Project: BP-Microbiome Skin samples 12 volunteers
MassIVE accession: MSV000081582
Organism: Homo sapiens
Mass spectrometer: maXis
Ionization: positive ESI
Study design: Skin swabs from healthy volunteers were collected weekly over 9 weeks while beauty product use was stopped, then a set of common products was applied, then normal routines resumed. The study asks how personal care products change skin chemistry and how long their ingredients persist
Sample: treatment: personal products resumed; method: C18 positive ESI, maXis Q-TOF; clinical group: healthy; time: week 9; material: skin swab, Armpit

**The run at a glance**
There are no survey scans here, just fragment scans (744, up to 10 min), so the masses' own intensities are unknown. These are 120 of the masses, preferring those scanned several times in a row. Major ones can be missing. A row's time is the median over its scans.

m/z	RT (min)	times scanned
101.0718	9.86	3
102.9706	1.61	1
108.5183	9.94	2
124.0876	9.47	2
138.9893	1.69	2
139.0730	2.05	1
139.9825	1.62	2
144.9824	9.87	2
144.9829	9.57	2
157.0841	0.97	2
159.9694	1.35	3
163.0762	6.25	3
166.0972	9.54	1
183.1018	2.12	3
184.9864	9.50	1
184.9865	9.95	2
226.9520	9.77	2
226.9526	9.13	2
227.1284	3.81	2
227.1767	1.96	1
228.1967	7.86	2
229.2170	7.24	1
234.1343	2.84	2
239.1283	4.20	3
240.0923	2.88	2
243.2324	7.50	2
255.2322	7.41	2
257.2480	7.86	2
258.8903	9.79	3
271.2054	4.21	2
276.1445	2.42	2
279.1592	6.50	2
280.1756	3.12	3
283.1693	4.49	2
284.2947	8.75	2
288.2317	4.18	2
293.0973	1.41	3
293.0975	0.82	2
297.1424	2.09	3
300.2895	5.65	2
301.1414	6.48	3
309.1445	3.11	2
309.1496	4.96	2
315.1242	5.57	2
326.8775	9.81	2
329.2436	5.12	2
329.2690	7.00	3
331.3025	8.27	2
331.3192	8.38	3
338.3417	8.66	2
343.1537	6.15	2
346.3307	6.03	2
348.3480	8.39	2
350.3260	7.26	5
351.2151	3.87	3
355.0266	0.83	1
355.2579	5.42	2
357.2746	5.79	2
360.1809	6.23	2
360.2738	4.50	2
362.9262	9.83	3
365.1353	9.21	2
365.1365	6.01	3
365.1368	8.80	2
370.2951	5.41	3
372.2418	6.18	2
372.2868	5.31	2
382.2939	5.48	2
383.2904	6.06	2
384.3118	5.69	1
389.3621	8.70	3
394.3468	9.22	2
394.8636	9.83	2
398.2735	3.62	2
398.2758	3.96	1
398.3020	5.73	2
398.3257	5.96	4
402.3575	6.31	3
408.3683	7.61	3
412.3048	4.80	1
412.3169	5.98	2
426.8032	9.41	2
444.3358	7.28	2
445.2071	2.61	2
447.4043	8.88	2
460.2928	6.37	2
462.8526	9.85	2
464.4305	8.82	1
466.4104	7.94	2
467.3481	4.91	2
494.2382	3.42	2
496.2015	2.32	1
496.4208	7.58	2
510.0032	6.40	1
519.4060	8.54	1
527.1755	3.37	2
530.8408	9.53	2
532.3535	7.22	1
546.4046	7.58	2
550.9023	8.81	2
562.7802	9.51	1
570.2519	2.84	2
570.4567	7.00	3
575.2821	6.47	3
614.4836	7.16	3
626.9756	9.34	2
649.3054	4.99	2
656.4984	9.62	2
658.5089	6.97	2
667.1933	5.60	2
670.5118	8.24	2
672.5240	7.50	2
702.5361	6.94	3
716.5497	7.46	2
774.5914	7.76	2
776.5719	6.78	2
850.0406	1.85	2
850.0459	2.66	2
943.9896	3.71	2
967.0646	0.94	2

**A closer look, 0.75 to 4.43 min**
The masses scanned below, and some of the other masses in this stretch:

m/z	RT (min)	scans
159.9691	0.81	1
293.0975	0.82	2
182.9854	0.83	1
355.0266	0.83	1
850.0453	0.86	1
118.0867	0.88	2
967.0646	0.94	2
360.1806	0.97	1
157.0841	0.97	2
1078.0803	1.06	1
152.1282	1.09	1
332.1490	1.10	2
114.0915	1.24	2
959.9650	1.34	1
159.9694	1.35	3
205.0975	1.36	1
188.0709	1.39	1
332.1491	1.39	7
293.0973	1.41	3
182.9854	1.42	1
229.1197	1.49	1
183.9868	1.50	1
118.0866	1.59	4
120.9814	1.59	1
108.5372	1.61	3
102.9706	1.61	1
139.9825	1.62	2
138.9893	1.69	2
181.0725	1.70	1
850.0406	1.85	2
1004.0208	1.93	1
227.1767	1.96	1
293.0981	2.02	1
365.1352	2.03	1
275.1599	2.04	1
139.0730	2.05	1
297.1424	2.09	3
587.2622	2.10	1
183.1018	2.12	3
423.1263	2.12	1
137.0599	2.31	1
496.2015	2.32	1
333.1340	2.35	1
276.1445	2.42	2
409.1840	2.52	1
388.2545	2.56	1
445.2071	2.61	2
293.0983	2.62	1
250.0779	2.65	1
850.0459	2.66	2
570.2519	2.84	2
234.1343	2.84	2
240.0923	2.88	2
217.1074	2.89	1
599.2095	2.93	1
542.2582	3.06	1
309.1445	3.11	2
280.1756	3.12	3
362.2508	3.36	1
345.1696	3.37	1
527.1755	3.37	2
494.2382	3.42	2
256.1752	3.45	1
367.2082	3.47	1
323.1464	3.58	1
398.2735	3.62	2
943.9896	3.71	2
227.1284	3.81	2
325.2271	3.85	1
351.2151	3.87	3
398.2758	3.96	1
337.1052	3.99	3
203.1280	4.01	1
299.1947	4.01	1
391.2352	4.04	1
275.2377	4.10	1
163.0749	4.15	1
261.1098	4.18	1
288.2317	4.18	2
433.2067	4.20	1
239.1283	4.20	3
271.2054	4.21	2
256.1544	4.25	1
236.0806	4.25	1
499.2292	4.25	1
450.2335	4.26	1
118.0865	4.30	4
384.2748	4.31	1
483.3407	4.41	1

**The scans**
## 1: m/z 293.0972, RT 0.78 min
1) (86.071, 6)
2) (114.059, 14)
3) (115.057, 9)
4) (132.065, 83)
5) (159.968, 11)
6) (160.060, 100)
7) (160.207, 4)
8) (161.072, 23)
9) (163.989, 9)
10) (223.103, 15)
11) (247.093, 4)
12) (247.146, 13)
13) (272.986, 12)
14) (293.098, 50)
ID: Likely EDTA, O=C(O)CN(CCN(CC(=O)O)CC(=O)O)CC(=O)O (C10H16N2O8, [M+H]+). (p = 0.78).
Peaks: 132.065 C5H10NO3+ | 160.060 C6H10NO4+ (*CCN(CC(=O)O)CC(=O)O) | 161.072 C9H9N2O+ | 293.098 C10H17N2O8+ precursor
Candidates for C10H16N2O8 [M+H]+, with the chance of each: EDTA, O=C(O)CN(CCN(CC(=O)O)CC(=O)O)CC(=O)O: 0.78 | not listed: 0.22

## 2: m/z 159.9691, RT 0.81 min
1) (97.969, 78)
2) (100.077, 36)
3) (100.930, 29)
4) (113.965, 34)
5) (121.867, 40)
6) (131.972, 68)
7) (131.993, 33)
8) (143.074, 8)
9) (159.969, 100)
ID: Tentative composition C4H2NO4S+. A better scan would help confirm this.

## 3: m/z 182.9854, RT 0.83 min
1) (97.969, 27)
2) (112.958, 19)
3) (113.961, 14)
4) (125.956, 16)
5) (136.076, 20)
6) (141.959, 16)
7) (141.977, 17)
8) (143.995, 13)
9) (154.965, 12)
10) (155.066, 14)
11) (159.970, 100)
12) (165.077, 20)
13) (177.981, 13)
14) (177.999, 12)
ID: Reads as inorganic or metal-containing ion. A better scan would help confirm this. (p = 0.76)

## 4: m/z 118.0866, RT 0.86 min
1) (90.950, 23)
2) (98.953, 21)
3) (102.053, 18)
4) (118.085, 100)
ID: Tentative composition C5H12NO2+. A better scan would help confirm this.

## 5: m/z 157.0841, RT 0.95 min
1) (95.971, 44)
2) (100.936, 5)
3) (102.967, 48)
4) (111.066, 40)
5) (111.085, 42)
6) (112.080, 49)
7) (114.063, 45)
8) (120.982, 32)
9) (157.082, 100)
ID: Tentative composition C6H14NaO3+. Another ion of the same compound would help confirm this. Much of the strong signal is not assigned to this ion.

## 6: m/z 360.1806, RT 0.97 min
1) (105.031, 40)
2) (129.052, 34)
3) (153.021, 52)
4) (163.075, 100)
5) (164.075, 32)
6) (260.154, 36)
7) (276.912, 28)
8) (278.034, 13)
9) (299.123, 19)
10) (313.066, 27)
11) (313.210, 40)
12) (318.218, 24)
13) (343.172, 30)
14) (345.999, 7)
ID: Tentative composition C20H26NO5+. Much of the strong signal is not assigned to this ion.

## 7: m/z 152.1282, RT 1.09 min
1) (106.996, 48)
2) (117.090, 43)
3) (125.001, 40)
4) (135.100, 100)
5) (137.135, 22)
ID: Mass differences fit H2O + NH3 to 117.090. Low-mass fragments fit 135.100 C6H15O3+.

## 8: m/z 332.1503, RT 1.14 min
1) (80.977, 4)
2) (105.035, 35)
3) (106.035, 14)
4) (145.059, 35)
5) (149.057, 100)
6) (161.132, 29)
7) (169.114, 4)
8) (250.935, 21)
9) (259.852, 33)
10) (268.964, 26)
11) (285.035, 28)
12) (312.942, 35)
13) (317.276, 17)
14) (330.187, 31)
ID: Tentative composition C18H22NO5+. A better scan would help confirm this. Much of the strong signal is not assigned to this ion.

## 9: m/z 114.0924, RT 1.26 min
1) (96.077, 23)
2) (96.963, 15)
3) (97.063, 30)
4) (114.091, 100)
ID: The ion is C6H12NO+. A better scan would help confirm this.

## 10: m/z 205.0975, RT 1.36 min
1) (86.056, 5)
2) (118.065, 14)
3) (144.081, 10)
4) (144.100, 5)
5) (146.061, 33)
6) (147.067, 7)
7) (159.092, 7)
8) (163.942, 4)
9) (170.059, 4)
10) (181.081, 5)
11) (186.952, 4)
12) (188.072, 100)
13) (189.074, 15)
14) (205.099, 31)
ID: Likely Tryptophan, NC(Cc1c[nH]c2ccccc12)C(=O)O (C11H12N2O2, [M+H]+). (p = 0.83).
Peaks: 118.065 C8H8N+ (*c1c[nH]c2ccccc12) | 144.081 C10H10N+ | 146.061 C9H8NO+ | 159.092 C10H11N2+ tryptophan immonium | 170.059 C11H8NO+ | 188.072 C11H10NO2+ | 205.099 C11H13N2O2+ precursor
Candidates for C11H12N2O2 [M+H]+, with the chance of each: Tryptophan, NC(Cc1c[nH]c2ccccc12)C(=O)O: 0.83 | not listed: 0.17

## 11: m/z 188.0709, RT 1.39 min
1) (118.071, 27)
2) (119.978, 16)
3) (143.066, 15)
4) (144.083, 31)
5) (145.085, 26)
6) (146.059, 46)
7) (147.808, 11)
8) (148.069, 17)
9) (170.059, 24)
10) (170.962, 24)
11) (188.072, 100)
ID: Comes out with scan 10, and together they fit one molecule, C11H12N2O2, as [M+H]+ there and [M+H-NH3]+ here. That would make the ion C11H10NO2+.

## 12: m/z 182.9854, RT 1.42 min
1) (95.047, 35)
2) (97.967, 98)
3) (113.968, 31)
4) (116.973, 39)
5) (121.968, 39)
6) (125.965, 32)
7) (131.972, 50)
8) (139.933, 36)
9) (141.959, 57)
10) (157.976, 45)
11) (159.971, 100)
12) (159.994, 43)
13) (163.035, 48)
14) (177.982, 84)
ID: Reads as inorganic or metal-containing ion. A better scan would help confirm this. (p = 0.78)

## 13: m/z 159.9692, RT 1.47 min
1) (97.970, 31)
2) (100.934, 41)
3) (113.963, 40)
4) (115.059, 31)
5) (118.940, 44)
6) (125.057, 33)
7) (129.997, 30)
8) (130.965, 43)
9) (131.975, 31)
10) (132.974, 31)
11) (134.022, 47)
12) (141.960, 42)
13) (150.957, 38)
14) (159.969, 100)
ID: Tentative composition C4H2NO4S+. A better scan would help confirm this. Much of the strong signal is not assigned to this ion.

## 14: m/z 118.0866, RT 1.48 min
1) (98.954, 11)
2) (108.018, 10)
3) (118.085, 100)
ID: Tentative composition C5H12NO2+.

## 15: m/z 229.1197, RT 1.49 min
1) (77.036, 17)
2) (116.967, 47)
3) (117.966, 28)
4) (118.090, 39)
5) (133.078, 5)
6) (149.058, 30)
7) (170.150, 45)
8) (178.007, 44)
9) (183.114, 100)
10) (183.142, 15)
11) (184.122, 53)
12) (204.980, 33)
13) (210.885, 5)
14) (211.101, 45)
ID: The ion is C10H17N2O4+. A better scan would help confirm this.

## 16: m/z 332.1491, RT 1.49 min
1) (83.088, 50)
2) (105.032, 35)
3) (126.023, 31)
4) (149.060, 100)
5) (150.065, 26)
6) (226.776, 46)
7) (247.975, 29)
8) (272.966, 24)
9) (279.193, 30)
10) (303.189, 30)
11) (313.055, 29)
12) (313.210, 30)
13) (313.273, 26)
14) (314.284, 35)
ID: Tentative composition C18H22NO5+. Much of the strong signal is not assigned to this ion.

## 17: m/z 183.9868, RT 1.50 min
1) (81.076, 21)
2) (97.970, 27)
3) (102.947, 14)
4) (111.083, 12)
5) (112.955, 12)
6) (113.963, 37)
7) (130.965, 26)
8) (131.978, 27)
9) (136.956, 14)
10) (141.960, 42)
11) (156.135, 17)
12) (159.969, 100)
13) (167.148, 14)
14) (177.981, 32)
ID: Reads as inorganic or metal-containing ion. (p = 0.80)

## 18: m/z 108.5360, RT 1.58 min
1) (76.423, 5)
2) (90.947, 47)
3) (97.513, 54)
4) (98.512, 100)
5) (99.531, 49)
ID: Reads as inorganic or metal-containing ion. A better scan would help confirm this. (p = 0.78)

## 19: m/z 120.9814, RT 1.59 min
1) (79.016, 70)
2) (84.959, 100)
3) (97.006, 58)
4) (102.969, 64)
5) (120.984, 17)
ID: Reads as calcium adduct ion (CaC2H4NONa+). (p = 0.65)

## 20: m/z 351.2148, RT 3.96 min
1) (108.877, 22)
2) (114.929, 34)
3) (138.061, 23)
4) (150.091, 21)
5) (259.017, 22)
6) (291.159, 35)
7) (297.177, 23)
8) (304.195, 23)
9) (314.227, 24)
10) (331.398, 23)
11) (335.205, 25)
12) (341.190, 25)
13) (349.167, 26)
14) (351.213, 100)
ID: Tentative composition C20H31O5+. A better scan would help confirm this. Much of the strong signal is not assigned to this ion.

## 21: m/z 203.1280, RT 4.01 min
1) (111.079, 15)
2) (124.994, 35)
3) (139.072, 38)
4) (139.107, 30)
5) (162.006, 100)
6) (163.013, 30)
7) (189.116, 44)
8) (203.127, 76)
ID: Tentative composition C10H19O4+. A better scan would help confirm this. Much of the strong signal is not assigned to this ion.

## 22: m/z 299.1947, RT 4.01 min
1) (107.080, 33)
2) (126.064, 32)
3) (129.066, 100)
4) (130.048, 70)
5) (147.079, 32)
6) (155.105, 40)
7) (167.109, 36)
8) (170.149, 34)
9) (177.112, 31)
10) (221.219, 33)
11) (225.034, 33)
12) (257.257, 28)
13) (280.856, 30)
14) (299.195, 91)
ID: The ion is C15H27N2O4+. A better scan would help confirm this. Much of the strong signal is not assigned to this ion.

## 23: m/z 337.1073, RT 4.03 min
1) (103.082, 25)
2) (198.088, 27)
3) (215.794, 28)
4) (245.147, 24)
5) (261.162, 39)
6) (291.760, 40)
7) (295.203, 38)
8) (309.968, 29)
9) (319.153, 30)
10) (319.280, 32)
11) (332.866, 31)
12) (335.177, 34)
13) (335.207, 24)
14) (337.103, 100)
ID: Tentative composition C18H18NaO5+. Another ion of the same compound would help confirm this. Much of the strong signal is not assigned to this ion.

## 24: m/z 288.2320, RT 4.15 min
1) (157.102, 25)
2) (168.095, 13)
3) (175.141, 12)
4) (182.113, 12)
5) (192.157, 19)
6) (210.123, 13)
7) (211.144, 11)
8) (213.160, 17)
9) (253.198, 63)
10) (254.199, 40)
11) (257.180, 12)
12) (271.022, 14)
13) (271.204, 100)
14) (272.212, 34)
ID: Tentative composition C19H30NO+.

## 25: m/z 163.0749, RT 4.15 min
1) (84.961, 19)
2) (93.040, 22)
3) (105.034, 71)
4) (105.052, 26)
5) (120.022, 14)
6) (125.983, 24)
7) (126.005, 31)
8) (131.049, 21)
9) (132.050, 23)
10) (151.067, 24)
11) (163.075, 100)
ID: Likely formula C10H10O2 ([M+H]+, ion C10H11O2+).

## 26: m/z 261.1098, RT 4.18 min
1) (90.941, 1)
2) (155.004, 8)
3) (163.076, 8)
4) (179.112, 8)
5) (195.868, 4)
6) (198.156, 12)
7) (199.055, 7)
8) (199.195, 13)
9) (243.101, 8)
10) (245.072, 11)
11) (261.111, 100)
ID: Tentative composition C13H18NaO4+. A better scan would help confirm this.

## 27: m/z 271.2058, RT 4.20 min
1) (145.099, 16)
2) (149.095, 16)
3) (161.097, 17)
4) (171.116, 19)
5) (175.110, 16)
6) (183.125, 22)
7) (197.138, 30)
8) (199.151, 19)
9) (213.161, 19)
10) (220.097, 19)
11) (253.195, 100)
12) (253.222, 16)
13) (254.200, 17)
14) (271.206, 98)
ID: The ion is C19H27O+. Much of the strong signal is not assigned to this ion.

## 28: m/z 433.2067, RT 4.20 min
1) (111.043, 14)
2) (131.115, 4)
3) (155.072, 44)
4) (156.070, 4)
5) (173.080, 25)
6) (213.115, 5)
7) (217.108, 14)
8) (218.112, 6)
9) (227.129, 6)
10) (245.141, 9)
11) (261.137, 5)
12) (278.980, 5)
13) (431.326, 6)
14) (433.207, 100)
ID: Tentatively 1,4,7,14,17,20-hexaoxacyclohexacosane-8,13,21,26-tetrone, O=C1CCCCC(=O)OCCOCCOC(=O)CCCCC(=O)OCCOCCO1 (C20H32O10, [M+H]+). A better scan would help confirm this. (p = 0.61).
Peaks: 111.043 C6H7O2+ | 155.072 C8H11O3+ | 173.080 C8H13O4+ | 217.108 C10H17O5+ | 227.129 C12H19O4+ | 433.207 C20H33O10+ precursor
Candidates for C20H32O10 [M+H]+, with the chance of each: 1,4,7,14,17,20-hexaoxacyclohexacosane-8,13,21,26-tetrone, O=C1CCCCC(=O)OCCOCCOC(=O)CCCCC(=O)OCCOCCO1: 0.61 | not listed: 0.39

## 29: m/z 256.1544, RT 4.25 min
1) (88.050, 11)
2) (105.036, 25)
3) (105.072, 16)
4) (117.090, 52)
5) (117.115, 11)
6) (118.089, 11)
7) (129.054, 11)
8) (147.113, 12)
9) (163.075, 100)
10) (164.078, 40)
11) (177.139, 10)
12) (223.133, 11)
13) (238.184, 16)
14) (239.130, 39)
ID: Likely formula C13H18O4 ([M+NH4]+, ion C13H22NO4+). A better scan would help confirm this. (p = 0.90).
Peaks: 117.090 C6H13O2+ | 129.054 C6H9O3+ | 163.075 C10H11O2+

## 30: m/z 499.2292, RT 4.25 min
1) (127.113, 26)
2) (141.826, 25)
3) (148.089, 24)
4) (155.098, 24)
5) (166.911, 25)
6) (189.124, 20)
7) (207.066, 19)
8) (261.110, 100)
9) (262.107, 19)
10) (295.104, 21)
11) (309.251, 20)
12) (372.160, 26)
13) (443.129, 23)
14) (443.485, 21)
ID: Appears at about the same time as scan 29, and the two masses fit one molecule, C13H18O4, as [M+NH4]+ there and [2M+Na]+ here. So this ion is probably C26H36NaO8+.

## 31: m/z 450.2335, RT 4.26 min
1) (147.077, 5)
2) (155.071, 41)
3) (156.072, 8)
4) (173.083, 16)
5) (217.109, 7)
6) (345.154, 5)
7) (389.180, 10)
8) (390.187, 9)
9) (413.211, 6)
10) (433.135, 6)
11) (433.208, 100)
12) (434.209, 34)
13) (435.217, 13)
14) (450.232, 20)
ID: Comes out with scan 28, and the two masses fit one molecule, C20H32O10, as [M+H]+ there and [M+NH4]+ here. Tentatively 1,4,7,14,17,20-hexaoxacyclohexacosane-8,13,21,26-tetrone, O=C1CCCCC(=O)OCCOCCOC(=O)CCCCC(=O)OCCOCCO1 (C20H32O10, [M+NH4]+). (p = 0.70).
Peaks: 155.071 C8H11O3+ | 345.154 C16H25O8+ | 389.180 C18H29O9+ | 433.208 C20H33O10+ | 450.232 C20H36NO10+ precursor
Candidates for C20H32O10 [M+NH4]+, with the chance of each: 1,4,7,14,17,20-hexaoxacyclohexacosane-8,13,21,26-tetrone, O=C1CCCCC(=O)OCCOCCOC(=O)CCCCC(=O)OCCOCCO1: 0.70 | not listed: 0.30

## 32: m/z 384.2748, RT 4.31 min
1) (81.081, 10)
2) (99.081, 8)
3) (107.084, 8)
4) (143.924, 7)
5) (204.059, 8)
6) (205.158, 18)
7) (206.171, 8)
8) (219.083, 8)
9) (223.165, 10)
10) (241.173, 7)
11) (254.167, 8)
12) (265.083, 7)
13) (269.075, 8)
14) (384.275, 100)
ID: Tentative composition C21H38NO5+. A better scan would help confirm this.

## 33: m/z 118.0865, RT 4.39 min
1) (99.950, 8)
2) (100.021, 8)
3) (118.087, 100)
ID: Tentative composition C5H12NO2+.

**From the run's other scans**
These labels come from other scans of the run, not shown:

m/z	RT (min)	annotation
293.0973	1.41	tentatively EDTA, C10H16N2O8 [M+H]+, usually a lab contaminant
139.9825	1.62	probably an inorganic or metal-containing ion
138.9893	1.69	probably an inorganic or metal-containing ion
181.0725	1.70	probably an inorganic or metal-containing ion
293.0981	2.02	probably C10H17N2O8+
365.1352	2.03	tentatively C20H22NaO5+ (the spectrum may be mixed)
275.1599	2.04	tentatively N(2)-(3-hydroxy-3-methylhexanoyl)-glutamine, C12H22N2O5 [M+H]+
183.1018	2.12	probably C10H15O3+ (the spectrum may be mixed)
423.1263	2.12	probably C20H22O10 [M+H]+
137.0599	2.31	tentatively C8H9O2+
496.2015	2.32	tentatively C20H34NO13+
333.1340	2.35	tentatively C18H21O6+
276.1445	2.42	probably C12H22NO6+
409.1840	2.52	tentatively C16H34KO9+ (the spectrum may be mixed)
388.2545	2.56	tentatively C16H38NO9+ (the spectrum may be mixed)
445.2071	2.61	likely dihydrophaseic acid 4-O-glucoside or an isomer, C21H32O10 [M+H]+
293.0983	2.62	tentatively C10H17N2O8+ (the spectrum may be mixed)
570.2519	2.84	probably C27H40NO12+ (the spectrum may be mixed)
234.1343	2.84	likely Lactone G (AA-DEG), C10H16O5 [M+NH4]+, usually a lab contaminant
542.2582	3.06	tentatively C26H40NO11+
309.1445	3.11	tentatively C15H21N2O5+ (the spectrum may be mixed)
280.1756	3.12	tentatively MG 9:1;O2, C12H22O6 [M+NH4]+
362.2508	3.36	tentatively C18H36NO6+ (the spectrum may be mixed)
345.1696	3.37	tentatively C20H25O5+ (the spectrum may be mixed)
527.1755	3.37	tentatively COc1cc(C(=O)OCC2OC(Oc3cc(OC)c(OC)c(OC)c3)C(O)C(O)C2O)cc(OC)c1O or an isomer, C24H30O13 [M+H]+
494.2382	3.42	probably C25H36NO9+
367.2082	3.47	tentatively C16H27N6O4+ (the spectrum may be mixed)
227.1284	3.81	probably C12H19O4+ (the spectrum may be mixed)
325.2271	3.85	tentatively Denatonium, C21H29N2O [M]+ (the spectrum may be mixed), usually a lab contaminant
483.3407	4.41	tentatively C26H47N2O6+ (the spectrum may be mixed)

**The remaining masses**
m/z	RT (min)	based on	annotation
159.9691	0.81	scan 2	tentatively C4H2NO4S+
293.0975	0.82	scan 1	likely EDTA, C10H16N2O8 [M+H]+, usually a lab contaminant
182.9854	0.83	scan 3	probably an inorganic or metal-containing ion
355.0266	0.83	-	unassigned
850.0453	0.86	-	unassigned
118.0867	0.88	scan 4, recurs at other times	tentatively C5H12NO2+ (perhaps background, or a peak's tail)
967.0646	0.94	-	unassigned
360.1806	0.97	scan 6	tentatively C20H26NO5+ (the spectrum may be mixed)
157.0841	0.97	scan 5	tentatively C6H14NaO3+ (the spectrum may be mixed)
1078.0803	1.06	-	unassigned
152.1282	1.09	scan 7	unassigned
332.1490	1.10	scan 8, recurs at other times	tentatively C18H22NO5+ (the spectrum may be mixed) (perhaps background, or a peak's tail)
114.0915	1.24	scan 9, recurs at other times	probably C6H12NO+ (perhaps background, or a peak's tail)
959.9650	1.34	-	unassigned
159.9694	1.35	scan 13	tentatively C4H2NO4S+ (the spectrum may be mixed)
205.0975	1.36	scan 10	likely Tryptophan, C11H12N2O2 [M+H]+
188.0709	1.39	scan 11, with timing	probably [M+H-NH3]+ of the molecule that gives 205.0975 (likely Tryptophan)
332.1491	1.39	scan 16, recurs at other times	tentatively C18H22NO5+ (the spectrum may be mixed) (perhaps background, or a peak's tail)
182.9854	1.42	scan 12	probably an inorganic or metal-containing ion
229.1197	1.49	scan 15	probably C10H17N2O4+
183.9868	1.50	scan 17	probably an inorganic or metal-containing ion
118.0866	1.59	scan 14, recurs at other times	tentatively C5H12NO2+ (perhaps background, or a peak's tail)
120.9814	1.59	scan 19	probably a calcium adduct ion
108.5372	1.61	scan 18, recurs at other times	probably an inorganic or metal-containing ion (perhaps background, or a peak's tail)
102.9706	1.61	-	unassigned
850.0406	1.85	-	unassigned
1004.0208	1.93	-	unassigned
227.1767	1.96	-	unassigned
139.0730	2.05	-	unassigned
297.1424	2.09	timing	probably [M+Na]+ of the molecule that gives 275.1599 (tentatively N(2)-(3-hydroxy-3-methylhexanoyl)-glutamine)
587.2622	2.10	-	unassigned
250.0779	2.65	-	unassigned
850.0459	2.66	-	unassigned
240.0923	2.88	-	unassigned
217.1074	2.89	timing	probably [M+H]+ of the molecule that gives 234.1343 (likely Lactone G (AA-DEG)), usually a lab contaminant
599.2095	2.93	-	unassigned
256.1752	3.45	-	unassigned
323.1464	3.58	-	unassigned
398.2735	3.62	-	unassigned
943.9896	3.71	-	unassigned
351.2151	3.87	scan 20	tentatively C20H31O5+ (the spectrum may be mixed)
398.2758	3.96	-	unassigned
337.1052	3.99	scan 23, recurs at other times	tentatively C18H18NaO5+ (the spectrum may be mixed) (perhaps background, or a peak's tail)
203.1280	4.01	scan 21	tentatively C10H19O4+ (the spectrum may be mixed)
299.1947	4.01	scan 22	probably C15H27N2O4+ (the spectrum may be mixed)
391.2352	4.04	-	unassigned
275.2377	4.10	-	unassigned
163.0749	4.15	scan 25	probably C10H10O2 [M+H]+
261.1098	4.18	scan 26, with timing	probably [M+Na]+ of the molecule that gives 256.1544 (C13H18O4)
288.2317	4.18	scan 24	tentatively C19H30NO+
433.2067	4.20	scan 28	tentatively 1,4,7,14,17,20-hexaoxacyclohexacosane-8,13,21,26-tetrone, C20H32O10 [M+H]+, usually a lab contaminant
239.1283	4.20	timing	probably [M+H]+ of the molecule that gives 256.1544 (C13H18O4)
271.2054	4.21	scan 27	probably C19H27O+ (the spectrum may be mixed)
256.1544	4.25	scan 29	probably C13H18O4 [M+NH4]+
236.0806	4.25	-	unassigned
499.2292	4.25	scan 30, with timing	probably [2M+Na]+ of the molecule that gives 256.1544 (C13H18O4)
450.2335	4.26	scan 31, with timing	probably [M+NH4]+ of the molecule that gives 433.2067 (C20H32O10), usually a lab contaminant
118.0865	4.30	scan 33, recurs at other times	tentatively C5H12NO2+ (perhaps background, or a peak's tail)
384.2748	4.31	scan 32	tentatively C21H38NO5+

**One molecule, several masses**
- At 1.36 min, 2 masses probably come from one molecule, likely Tryptophan (C11H12N2O2): 205.0975 [M+H]+ and 188.0709 [M+H-NH3]+.
- At 2.04 min, 2 masses probably come from one molecule, tentatively N(2)-(3-hydroxy-3-methylhexanoyl)-glutamine (C12H22N2O5): 275.1599 [M+H]+ and 297.1424 [M+Na]+.
- At 2.84 min, 2 masses probably come from one molecule, likely Lactone G (AA-DEG) (C10H16O5), usually a lab contaminant: 234.1343 [M+NH4]+ and 217.1074 [M+H]+.
- At 4.20 min, 2 masses probably come from one molecule, tentatively 1,4,7,14,17,20-hexaoxacyclohexacosane-8,13,21,26-tetrone (C20H32O10), usually a lab contaminant: 433.2067 [M+H]+ and 450.2335 [M+NH4]+.
- At 4.25 min, 4 masses probably come from one molecule, C13H18O4: 256.1544 [M+NH4]+, 239.1283 [M+H]+, 261.1098 [M+Na]+ and 499.2292 [2M+Na]+.